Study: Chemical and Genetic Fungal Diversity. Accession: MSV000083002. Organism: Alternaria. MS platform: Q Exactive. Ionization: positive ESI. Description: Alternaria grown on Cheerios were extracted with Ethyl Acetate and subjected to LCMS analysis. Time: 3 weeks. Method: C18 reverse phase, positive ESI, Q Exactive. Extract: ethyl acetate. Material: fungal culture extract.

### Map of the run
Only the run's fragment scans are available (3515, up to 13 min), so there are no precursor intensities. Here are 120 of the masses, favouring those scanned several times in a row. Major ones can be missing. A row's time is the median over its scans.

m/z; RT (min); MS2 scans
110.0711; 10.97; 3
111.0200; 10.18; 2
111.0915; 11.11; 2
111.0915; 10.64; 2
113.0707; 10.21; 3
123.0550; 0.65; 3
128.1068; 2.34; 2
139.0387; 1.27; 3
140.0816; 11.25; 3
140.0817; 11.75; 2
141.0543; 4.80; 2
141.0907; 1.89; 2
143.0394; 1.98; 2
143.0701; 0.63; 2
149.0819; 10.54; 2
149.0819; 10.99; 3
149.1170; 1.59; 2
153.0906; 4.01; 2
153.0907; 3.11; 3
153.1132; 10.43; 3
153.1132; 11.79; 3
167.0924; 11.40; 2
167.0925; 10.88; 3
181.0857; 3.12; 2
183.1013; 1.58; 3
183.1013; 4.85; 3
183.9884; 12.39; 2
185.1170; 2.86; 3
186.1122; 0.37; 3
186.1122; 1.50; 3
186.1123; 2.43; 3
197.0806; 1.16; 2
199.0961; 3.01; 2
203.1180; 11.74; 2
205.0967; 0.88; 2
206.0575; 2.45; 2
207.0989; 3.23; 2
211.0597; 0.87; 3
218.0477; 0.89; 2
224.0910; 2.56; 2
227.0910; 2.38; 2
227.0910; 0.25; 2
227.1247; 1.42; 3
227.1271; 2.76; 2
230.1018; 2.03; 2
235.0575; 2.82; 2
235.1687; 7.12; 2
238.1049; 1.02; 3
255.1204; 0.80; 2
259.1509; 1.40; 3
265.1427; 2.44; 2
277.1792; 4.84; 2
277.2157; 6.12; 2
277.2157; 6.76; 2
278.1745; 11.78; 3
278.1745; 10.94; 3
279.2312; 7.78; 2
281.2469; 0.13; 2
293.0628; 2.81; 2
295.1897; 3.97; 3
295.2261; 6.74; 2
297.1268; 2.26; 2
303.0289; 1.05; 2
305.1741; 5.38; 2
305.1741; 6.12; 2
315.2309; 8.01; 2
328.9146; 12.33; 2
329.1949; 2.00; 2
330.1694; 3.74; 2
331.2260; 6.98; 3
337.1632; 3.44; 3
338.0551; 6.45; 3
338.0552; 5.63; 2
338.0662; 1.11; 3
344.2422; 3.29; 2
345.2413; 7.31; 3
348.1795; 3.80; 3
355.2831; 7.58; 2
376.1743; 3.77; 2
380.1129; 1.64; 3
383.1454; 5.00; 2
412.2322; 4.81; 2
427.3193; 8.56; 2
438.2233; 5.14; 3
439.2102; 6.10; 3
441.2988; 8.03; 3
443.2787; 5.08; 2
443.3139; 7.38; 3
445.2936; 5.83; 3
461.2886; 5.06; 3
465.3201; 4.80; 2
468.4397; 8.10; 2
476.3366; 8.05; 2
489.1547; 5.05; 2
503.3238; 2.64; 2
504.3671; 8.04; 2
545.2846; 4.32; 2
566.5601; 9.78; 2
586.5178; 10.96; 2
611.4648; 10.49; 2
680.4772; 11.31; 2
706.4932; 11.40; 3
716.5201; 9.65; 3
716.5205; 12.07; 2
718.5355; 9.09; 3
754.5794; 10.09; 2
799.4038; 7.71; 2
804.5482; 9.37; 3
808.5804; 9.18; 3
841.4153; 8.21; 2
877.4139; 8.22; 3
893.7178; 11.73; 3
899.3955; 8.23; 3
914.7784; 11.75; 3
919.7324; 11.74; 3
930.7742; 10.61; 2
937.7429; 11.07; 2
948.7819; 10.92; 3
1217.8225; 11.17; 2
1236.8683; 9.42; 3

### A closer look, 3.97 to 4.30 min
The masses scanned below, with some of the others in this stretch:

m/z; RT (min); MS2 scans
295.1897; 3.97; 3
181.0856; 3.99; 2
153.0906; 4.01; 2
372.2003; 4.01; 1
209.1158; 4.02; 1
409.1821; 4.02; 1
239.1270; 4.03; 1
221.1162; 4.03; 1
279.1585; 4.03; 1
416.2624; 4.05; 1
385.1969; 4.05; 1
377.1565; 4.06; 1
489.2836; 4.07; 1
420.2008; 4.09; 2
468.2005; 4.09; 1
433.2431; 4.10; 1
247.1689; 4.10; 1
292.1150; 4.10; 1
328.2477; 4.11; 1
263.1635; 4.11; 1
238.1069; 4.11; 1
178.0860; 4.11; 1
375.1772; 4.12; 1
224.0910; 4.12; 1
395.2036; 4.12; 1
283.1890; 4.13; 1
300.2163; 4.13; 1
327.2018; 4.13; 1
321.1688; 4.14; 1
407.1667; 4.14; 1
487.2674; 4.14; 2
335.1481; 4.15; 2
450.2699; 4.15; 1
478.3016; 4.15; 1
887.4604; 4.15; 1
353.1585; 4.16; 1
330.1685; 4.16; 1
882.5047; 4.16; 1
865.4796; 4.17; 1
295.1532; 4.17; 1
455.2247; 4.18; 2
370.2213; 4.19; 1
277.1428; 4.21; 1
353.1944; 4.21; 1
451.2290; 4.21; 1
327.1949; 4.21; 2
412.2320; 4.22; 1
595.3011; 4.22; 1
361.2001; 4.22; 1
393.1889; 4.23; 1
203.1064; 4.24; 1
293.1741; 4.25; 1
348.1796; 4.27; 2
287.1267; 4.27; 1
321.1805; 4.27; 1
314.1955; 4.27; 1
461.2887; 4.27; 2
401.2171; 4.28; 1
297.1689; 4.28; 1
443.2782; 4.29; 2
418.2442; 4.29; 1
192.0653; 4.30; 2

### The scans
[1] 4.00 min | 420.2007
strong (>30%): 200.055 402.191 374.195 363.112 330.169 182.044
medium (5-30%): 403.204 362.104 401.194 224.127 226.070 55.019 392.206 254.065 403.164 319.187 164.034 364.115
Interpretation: Likely formula C22H29NO7 ([M+H]+, ion C22H30NO7+). (p = 0.84).
Peak assignments: 402.191 C22H28NO6+; 392.206 C21H30NO6+; 374.195 C21H28NO5+; 330.169 C19H24NO4+; 254.065 C11H12NO6+; 226.070 C10H12NO5+; 224.127 C12H18NO3+; 200.055 C8H10NO5+; 182.044 C8H8NO4+; 164.034 C8H6NO3+; 55.019 C3H3O+

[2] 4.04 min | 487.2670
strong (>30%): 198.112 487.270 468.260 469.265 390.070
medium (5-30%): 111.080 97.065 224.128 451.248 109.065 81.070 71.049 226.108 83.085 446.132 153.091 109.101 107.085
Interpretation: Small ions: 153.091 C9H13O2+, 111.080 C7H11O+, 109.101 C8H13+, 109.065 C7H9O+, 107.085 C8H11+, 97.065 C6H9O+, 83.085 C6H11+, 81.070 C6H9+, 71.049 C4H7O+.

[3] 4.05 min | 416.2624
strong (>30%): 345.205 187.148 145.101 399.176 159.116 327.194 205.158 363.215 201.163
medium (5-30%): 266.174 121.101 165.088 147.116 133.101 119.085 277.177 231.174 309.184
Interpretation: Best ion formula, uncertain: C21H38NO7+. (p = 0.81).
Peak assignments: 363.215 C21H31O5+; 345.205 C21H29O4+; 327.194 C21H27O3+; 266.174 C15H24NO3+; 205.158 C14H21O+; 201.163 C15H21+; 187.148 C14H19+; 159.116 C12H15+; 147.116 C11H15+; 145.101 C11H13+; 133.101 C10H13+; 121.101 C9H13+; 119.085 C9H11+

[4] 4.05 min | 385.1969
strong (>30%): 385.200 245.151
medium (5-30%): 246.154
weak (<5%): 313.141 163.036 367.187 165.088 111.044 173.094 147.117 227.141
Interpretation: Likely formula C21H30O5 ([M+Na]+, ion C21H30NaO5+). (p = 0.81).
Peak assignments: 385.200 precursor; 367.187 C21H28NaO4+; 313.141 C17H22NaO4+; 245.151 C14H22NaO2+; 173.094 C10H14NaO+; 165.088 C8H14NaO2+; 163.036 C7H8NaO3+; 147.117 C11H15+; 111.044 C6H7O2+
Ranked candidates for C21H30O5 [M+Na]+: Talarolutin A, CC1CC(=O)C2=C(O1)OC1(C)CCC3C(C)(C)C(O)CC(=O)C3(C)C1C2, p=0.09; CC1CC(=O)C2=C(O1)OC1(C)CCC3(O)C(C)(C)CCC(=O)C3(C)C1C2, p=0.06; not listed, p=0.85

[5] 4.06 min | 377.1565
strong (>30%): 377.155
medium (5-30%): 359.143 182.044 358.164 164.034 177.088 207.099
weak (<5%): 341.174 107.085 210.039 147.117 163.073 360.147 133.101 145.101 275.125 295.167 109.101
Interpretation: Ion formula C18H26NaO7+; adduct and structure open. A better scan would help confirm this.

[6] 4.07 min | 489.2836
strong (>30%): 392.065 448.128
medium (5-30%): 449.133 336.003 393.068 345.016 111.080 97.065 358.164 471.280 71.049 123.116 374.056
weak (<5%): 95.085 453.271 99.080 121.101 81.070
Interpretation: Ion formula C28H41O7+; adduct and structure open. A better scan would help confirm this. Much of the strong signal is not assigned to this ion.

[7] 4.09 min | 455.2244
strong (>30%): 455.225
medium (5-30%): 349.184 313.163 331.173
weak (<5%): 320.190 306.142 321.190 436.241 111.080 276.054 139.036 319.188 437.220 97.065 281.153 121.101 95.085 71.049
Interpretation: Best ion formula, uncertain: C21H36NaO9+. Another ion of the same compound would help confirm this. (p = 0.62).
Peak assignments: 455.225 precursor; 349.184 C14H30NaO8+; 331.173 C14H28NaO7+; 321.190 C15H29O7+; 319.188 C17H28NaO4+; 313.163 C16H25O6+; 281.153 C19H21O2+; 139.036 C5H8NaO3+; 121.101 C9H13+; 111.080 C7H11O+; 97.065 C6H9O+; 95.085 C7H11+; 71.049 C4H7O+

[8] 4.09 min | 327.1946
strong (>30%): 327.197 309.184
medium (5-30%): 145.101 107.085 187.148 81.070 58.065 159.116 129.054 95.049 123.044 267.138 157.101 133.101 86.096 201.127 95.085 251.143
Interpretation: Precursor loses H2O to 309.184. Small ions: 159.116 C12H15+, 157.101 C12H13+, 145.101 C11H13+, 133.101 C10H13+, 129.054 C6H9O3+, 123.044 C7H7O2+, 107.085 C8H11+, 95.085 C7H11+, 95.049 C6H7O+, 86.096 C5H12N+, 81.070 C6H9+, 58.065 C3H8N+.

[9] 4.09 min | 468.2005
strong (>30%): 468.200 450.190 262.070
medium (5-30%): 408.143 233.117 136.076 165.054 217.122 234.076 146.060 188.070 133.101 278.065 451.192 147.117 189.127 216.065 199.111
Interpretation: Ion formula C26H30NO7+; adduct and structure open. (p = 0.91).
Peak assignments: 468.200 precursor; 450.190 C26H28NO6+; 408.143 C23H22NO6+; 278.065 C13H12NO6+; 262.070 C13H12NO5+; 234.076 C12H12NO4+; 233.117 C14H17O3+; 217.122 C14H17O2+; 216.065 C12H10NO3+; 199.111 C14H15O+; 189.127 C13H17O+; 188.070 C11H10NO2+; 165.054 C9H9O3+; 147.117 C11H15+; 146.060 C9H8NO+; 136.076 C8H10NO+; 133.101 C10H13+

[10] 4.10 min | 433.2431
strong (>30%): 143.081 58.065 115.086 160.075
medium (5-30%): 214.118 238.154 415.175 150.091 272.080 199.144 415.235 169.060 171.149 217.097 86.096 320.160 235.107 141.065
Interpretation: [M+H]+ of C22H32N4O5; a weak lead is CC(C)CC1NC(=O)C(C)N(C)C(=O)CNC(=O)C(C(O)c2ccccc2)N(C)C1=O or something close to it. (p = 0.52).
Peak assignments: 320.160 C16H22N3O4+; 238.154 C12H20N3O2+; 235.107 C12H15N2O3+; 217.097 C12H13N2O2+; 214.118 C9H16N3O3+; 199.144 C10H19N2O2+; 171.149 C9H19N2O+; 169.060 C7H9N2O3+; 160.075 C10H10NO+; 150.091 C9H12NO+; 143.081 C6H11N2O2+; 141.065 C6H9N2O2+; 115.086 C5H11N2O+; 86.096 C5H12N+; 58.065 C3H8N+
Ranked candidates for C22H32N4O5 [M+H]+: CC(C)CC1NC(=O)C(C)N(C)C(=O)CNC(=O)C(C(O)c2ccccc2)N(C)C1=O, p=0.35; not listed, p=0.65

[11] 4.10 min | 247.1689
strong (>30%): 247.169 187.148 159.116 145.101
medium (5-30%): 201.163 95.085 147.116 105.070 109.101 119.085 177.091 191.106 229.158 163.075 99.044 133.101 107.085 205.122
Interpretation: Ion formula C16H23O2+; adduct and structure open. (p = 1.00).
Peak assignments: 247.169 precursor; 229.158 C16H21O+; 205.122 C13H17O2+; 201.163 C15H21+; 191.106 C12H15O2+; 187.148 C14H19+; 177.091 C11H13O2+; 163.075 C10H11O2+; 159.116 C12H15+; 147.116 C11H15+; 145.101 C11H13+; 133.101 C10H13+; 119.085 C9H11+; 109.101 C8H13+; 107.085 C8H11+; 105.070 C8H9+; 99.044 C5H7O2+; 95.085 C7H11+

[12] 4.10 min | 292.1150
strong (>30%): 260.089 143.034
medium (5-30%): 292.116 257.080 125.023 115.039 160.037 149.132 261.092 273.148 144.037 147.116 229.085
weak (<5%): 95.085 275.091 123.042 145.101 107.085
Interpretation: Likely formula C13H19NO5 ([M+Na]+, ion C13H19NNaO5+). A better scan would help confirm this. (p = 0.76).
Peak assignments: 292.116 precursor; 260.089 C12H15NNaO4+; 160.037 C7H7NNaO2+; 149.132 C11H17+; 147.116 C11H15+; 145.101 C11H13+; 143.034 C6H7O4+; 125.023 C6H5O3+; 123.042 C5H8NaO2+; 115.039 C5H7O3+; 95.085 C7H11+

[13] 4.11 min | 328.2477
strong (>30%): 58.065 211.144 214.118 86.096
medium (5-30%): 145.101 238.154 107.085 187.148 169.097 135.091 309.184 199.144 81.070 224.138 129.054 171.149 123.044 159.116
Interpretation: Ion formula C18H34NO4+; adduct and structure open. A better scan would help confirm this. (p = 0.97).
Peak assignments: 159.116 C12H15+; 145.101 C11H13+; 129.054 C6H9O3+; 123.044 C7H7O2+; 107.085 C8H11+; 81.070 C6H9+

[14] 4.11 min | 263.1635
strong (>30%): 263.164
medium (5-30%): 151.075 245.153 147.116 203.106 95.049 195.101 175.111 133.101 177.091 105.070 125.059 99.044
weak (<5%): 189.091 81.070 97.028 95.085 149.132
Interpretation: Likely formula C16H22O3 ([M+H]+, ion C16H23O3+). (p = 0.86).
Peak assignments: 263.164 precursor; 245.153 C16H21O2+; 203.106 C13H15O2+; 195.101 C11H15O3+; 189.091 C12H13O2+; 177.091 C11H13O2+; 175.111 C12H15O+; 151.075 C9H11O2+; 149.132 C11H17+; 147.116 C11H15+; 133.101 C10H13+; 125.059 C7H9O2+; 105.070 C8H9+; 99.044 C5H7O2+; 97.028 C5H5O2+; 95.085 C7H11+; 95.049 C6H7O+; 81.070 C6H9+

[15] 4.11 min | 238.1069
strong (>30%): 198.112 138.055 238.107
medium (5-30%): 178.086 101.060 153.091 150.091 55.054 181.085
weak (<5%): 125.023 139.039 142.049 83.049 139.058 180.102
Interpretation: Likely formula C12H16NO4 ([M]+, ion C12H16NO4+). (p = 0.79).
Peak assignments: 238.107 precursor; 181.085 C10H13O3+; 178.086 C10H12NO2+; 153.091 C9H13O2+; 150.091 C9H12NO+; 139.039 C7H7O3+; 138.055 C7H8NO2+; 125.023 C6H5O3+; 101.060 C5H9O2+; 55.054 C4H7+
Ranked candidates for C12H16NO4 [M]+: COC(=O)c1ccc[n+](CCCCC(=O)O)c1 (in silico), p=0.12; not listed, p=0.88

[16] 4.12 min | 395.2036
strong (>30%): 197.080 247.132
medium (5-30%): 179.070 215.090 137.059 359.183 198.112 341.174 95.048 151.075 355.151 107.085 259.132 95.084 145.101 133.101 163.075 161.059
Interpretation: Best ion formula, uncertain: C21H31O7+. A better scan would help confirm this. (p = 0.70).
Peak assignments: 359.183 C21H27O5+; 341.174 C21H25O4+; 259.132 C16H19O3+; 247.132 C15H19O3+; 215.090 C10H15O5+; 197.080 C10H13O4+; 179.070 C10H11O3+; 163.075 C10H11O2+; 161.059 C10H9O2+; 151.075 C9H11O2+; 145.101 C11H13+; 137.059 C8H9O2+; 133.101 C10H13+; 107.085 C8H11+
Ranked candidates for C21H30O7 [M+H]+: Emerone C, Cc1oc(=O)c2c(c1C)OC1(C)C(C2)C(C)C(C)(O)OC1C(O)C(=O)C(C)C, p=0.24; not listed, p=0.76

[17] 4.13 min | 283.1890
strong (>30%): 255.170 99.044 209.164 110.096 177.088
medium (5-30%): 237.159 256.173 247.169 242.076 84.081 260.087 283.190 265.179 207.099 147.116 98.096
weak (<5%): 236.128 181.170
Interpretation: Ion formula C16H27O4+; adduct and structure open. A better scan would help confirm this. Much of the strong signal is not assigned to this ion.

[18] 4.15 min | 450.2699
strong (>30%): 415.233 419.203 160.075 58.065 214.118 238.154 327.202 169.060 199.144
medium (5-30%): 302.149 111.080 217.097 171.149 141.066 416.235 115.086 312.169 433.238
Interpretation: Comes out with scan 10, and together they fit one molecule, C22H32N4O5, as [M+H]+ there and [M+NH4]+ here. [M+NH4]+ of C22H32N4O5; a weak lead is CC(C)CC1NC(=O)C(C)N(C)C(=O)CNC(=O)C(C(O)c2ccccc2)N(C)C1=O or something close to it. (p = 0.51).
Peak assignments: 415.233 C22H31N4O4+; 327.202 C15H27N4O4+; 302.149 C16H20N3O3+; 238.154 C12H20N3O2+; 217.097 C12H13N2O2+; 214.118 C9H16N3O3+; 199.144 C10H19N2O2+; 171.149 C9H19N2O+; 169.060 C7H9N2O3+; 160.075 C10H10NO+; 141.066 C6H9N2O2+; 115.086 C5H11N2O+; 111.080 C7H11O+; 58.065 C3H8N+
Ranked candidates for C22H32N4O5 [M+NH4]+: CC(C)CC1NC(=O)C(C)N(C)C(=O)CNC(=O)C(C(O)c2ccccc2)N(C)C1=O, p=0.35; not listed, p=0.65

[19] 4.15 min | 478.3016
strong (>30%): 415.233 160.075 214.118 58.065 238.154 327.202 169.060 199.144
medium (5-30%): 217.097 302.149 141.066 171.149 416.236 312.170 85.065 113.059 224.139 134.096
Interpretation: Tentative formulas, best first: C24H40N5O5+ 0.21. Small ions: 171.149 C9H19N2O+, 169.060 C7H9N2O3+, 141.066 C6H9N2O2+, 134.096 C9H12N+, 113.059 C6H9O2+, 85.065 C5H9O+, 58.065 C3H8N+.

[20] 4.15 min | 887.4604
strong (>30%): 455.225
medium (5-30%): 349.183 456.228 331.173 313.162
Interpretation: Appears at about the same time as scan 10, and the two masses fit one molecule, C22H32N4O5, as [M+H]+ there and [2M+Na]+ here. [2M+Na]+ of C22H32N4O5; a weak lead is CC(C)CC1NC(=O)C(C)N(C)C(=O)CNC(=O)C(C(O)c2ccccc2)N(C)C1=O or something close to it. Another ion of the same compound would help confirm this. (p = 0.51)

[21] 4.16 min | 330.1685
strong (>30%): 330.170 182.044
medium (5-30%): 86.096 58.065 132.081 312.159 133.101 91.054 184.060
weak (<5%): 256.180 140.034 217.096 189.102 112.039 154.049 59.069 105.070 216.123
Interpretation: Ion formula C19H24NO4+; adduct and structure open. A better scan would help confirm this. (p = 0.95).
Peak assignments: 330.170 precursor; 312.159 C19H22NO3+; 216.123 C10H18NO4+; 184.060 C8H10NO4+; 182.044 C8H8NO4+; 154.049 C7H8NO3+; 140.034 C6H6NO3+; 133.101 C10H13+; 132.081 C9H10N+; 112.039 C5H6NO2+; 105.070 C8H9+; 91.054 C7H7+; 86.096 C5H12N+; 58.065 C3H8N+

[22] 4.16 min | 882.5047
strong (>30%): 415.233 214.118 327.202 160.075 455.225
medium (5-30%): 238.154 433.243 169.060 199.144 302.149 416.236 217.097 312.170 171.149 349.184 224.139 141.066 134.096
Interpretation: Appears at about the same time as scan 10, and the two masses fit one molecule, C22H32N4O5, as [M+H]+ there and [2M+NH4]+ here. [2M+NH4]+ of C22H32N4O5; a weak lead is CC(C)CC1NC(=O)C(C)N(C)C(=O)CNC(=O)C(C(O)c2ccccc2)N(C)C1=O or something close to it. Another ion of the same compound would help confirm this. (p = 0.50).
Peak assignments: 327.202 C15H27N4O4+; 312.170 C18H22N3O2+; 302.149 C16H20N3O3+; 238.154 C12H20N3O2+; 224.139 C11H18N3O2+; 217.097 C12H13N2O2+; 214.118 C9H16N3O3+; 199.144 C10H19N2O2+; 171.149 C9H19N2O+; 169.060 C7H9N2O3+; 160.075 C10H10NO+; 141.066 C6H9N2O2+; 134.096 C9H12N+

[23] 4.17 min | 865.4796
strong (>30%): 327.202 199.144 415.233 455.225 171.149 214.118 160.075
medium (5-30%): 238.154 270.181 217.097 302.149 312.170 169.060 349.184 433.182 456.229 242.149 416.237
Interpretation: Best ion formula, uncertain: C44H65N8O10+. (p = 0.56).
Peak assignments: 312.170 C18H22N3O2+; 302.149 C16H20N3O3+; 270.181 C13H24N3O3+; 242.149 C11H20N3O3+; 238.154 C12H20N3O2+; 217.097 C12H13N2O2+; 214.118 C9H16N3O3+; 199.144 C10H19N2O2+; 171.149 C9H19N2O+; 169.060 C7H9N2O3+; 160.075 C10H10NO+

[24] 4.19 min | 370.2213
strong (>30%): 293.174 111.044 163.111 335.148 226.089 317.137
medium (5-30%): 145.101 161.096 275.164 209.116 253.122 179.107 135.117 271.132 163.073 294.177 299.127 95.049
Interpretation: Likely formula C19H28O6 ([M+NH4]+, ion C19H32NO6+). (p = 0.96).
Peak assignments: 293.174 C17H25O4+; 275.164 C17H23O3+; 271.132 C17H19O3+; 253.122 C17H17O2+; 209.116 C12H17O3+; 179.107 C11H15O2+; 163.111 C11H15O+; 161.096 C11H13O+; 145.101 C11H13+; 135.117 C10H15+; 111.044 C6H7O2+; 95.049 C6H7O+

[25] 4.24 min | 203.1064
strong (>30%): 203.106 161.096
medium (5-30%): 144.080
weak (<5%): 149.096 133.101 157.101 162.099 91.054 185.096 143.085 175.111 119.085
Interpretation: [M+H]+ of C13H14O2; a weak lead is CC(=O)c1ccc2c(c1)C=CC(C)(C)O2 or something close to it. (p = 0.57).
Peak assignments: 203.106 precursor; 185.096 C13H13O+; 161.096 C11H13O+; 157.101 C12H13+; 149.096 C10H13O+; 133.101 C10H13+; 91.054 C7H7+
Ranked candidates for C13H14O2 [M+H]+: CC(=O)c1ccc2c(c1)C=CC(C)(C)O2, p=0.20; octadecanoyl-[ACP], C=C(C)C1Cc2cc(C(C)=O)ccc2O1, p=0.09; not listed, p=0.71

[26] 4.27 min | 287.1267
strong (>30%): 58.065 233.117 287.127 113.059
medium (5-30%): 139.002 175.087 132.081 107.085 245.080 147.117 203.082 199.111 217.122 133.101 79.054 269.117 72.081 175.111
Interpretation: Ion formula C17H19O4+; adduct and structure open. (p = 0.99).
Peak assignments: 287.127 precursor; 269.117 C17H17O3+; 245.080 C14H13O4+; 233.117 C14H17O3+; 217.122 C14H17O2+; 199.111 C14H15O+; 175.111 C12H15O+; 147.117 C11H15+; 133.101 C10H13+; 113.059 C6H9O2+; 107.085 C8H11+; 79.054 C6H7+

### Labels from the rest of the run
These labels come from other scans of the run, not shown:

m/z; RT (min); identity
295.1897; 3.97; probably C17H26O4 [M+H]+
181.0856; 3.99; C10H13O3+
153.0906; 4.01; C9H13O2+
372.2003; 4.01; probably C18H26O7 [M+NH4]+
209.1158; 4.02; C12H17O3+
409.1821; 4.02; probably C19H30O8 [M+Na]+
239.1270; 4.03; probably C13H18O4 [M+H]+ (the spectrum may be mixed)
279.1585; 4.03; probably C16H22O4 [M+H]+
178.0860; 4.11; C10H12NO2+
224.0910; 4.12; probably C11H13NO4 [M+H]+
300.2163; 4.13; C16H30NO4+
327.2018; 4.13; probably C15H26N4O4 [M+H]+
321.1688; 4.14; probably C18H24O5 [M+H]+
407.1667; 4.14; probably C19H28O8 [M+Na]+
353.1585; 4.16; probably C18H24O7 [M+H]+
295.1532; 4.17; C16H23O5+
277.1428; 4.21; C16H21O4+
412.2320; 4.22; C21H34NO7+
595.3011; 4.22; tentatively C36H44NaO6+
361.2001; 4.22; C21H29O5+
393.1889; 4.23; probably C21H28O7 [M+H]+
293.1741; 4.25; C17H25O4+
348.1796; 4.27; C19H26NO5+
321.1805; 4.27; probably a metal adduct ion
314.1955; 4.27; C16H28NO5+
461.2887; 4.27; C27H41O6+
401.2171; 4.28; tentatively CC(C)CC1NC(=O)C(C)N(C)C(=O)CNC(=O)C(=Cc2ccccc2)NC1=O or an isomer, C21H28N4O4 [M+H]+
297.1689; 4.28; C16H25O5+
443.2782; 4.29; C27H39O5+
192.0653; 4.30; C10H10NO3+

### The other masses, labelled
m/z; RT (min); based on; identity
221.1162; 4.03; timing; probably [M+H-H2O]+ of the molecule that gives 239.1270 (C13H18O4)
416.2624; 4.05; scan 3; tentatively C21H38NO7+
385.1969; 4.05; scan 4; probably C21H30O5 [M+Na]+
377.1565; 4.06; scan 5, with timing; probably [M+Na]+ of the molecule that gives 372.2003 (C18H26O7)
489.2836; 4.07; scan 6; probably C28H41O7+ (the spectrum may be mixed)
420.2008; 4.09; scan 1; probably C22H29NO7 [M+H]+
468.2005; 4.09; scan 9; C26H30NO7+
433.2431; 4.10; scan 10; tentatively CC(C)CC1NC(=O)C(C)N(C)C(=O)CNC(=O)C(C(O)c2ccccc2)N(C)C1=O or an isomer, C22H32N4O5 [M+H]+
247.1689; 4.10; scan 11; C16H23O2+
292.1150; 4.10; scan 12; probably C13H19NO5 [M+Na]+
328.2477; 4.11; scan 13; probably C18H34NO4+
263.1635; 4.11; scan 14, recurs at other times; probably C16H22O3 [M+H]+ (perhaps background, or a peak's tail)
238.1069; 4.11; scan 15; probably C12H16NO4 [M]+
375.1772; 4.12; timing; probably [M+Na]+ of the molecule that gives 370.2213 (C19H28O6)
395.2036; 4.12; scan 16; tentatively C21H31O7+
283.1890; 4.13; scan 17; probably C16H27O4+ (the spectrum may be mixed)
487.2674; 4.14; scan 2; no label
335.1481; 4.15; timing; probably [M+H-H2O]+ of the molecule that gives 353.1585 (C18H24O7)
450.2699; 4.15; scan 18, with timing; probably [M+NH4]+ of the molecule that gives 433.2431 (C22H32N4O5)
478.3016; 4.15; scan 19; no label
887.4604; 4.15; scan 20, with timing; probably [2M+Na]+ of the molecule that gives 433.2431 (C22H32N4O5)
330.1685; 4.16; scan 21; probably C19H24NO4+
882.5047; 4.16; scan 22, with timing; probably [2M+NH4]+ of the molecule that gives 433.2431 (C22H32N4O5)
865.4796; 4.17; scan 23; tentatively C44H65N8O10+
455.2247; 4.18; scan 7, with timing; tentatively C21H36NaO9+, though it may just be [M+Na]+ of the molecule that gives 433.2431 (C22H32N4O5)
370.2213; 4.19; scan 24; probably C19H28O6 [M+NH4]+
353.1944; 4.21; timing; probably [M+H]+ of the molecule that gives 370.2213 (C19H28O6)
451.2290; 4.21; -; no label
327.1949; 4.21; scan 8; no label
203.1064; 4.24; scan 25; tentatively CC(=O)c1ccc2c(c1)C=CC(C)(C)O2 or an isomer, C13H14O2 [M+H]+
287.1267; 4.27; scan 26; C17H19O4+
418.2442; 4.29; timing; probably [M+NH4]+ of the molecule that gives 401.2171 (C21H28N4O4)

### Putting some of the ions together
- At 4.01 min, 2 masses probably come from one molecule, C18H26O7: 372.2003 [M+NH4]+ and 377.1565 [M+Na]+.
- At 4.03 min, 2 masses probably come from one molecule, C13H18O4: 239.1270 [M+H]+ and 221.1162 [M+H-H2O]+.
- At 4.10 min, 4 masses probably come from one molecule, tentatively CC(C)CC1NC(=O)C(C)N(C)C(=O)CNC(=O)C(C(O)c2ccccc2)N(C)C1=O or an isomer (C22H32N4O5): 433.2431 [M+H]+, 450.2699 [M+NH4]+, 887.4604 [2M+Na]+ and 882.5047 [2M+NH4]+.
- At 4.16 min, 2 masses probably come from one molecule, C18H24O7: 353.1585 [M+H]+ and 335.1481 [M+H-H2O]+.
- At 4.19 min, 3 masses probably come from one molecule, C19H28O6: 370.2213 [M+NH4]+, 353.1944 [M+H]+ and 375.1772 [M+Na]+.
- At 4.28 min, 2 masses probably come from one molecule, tentatively CC(C)CC1NC(=O)C(C)N(C)C(=O)CNC(=O)C(=Cc2ccccc2)NC1=O or an isomer (C21H28N4O4): 401.2171 [M+H]+ and 418.2442 [M+NH4]+.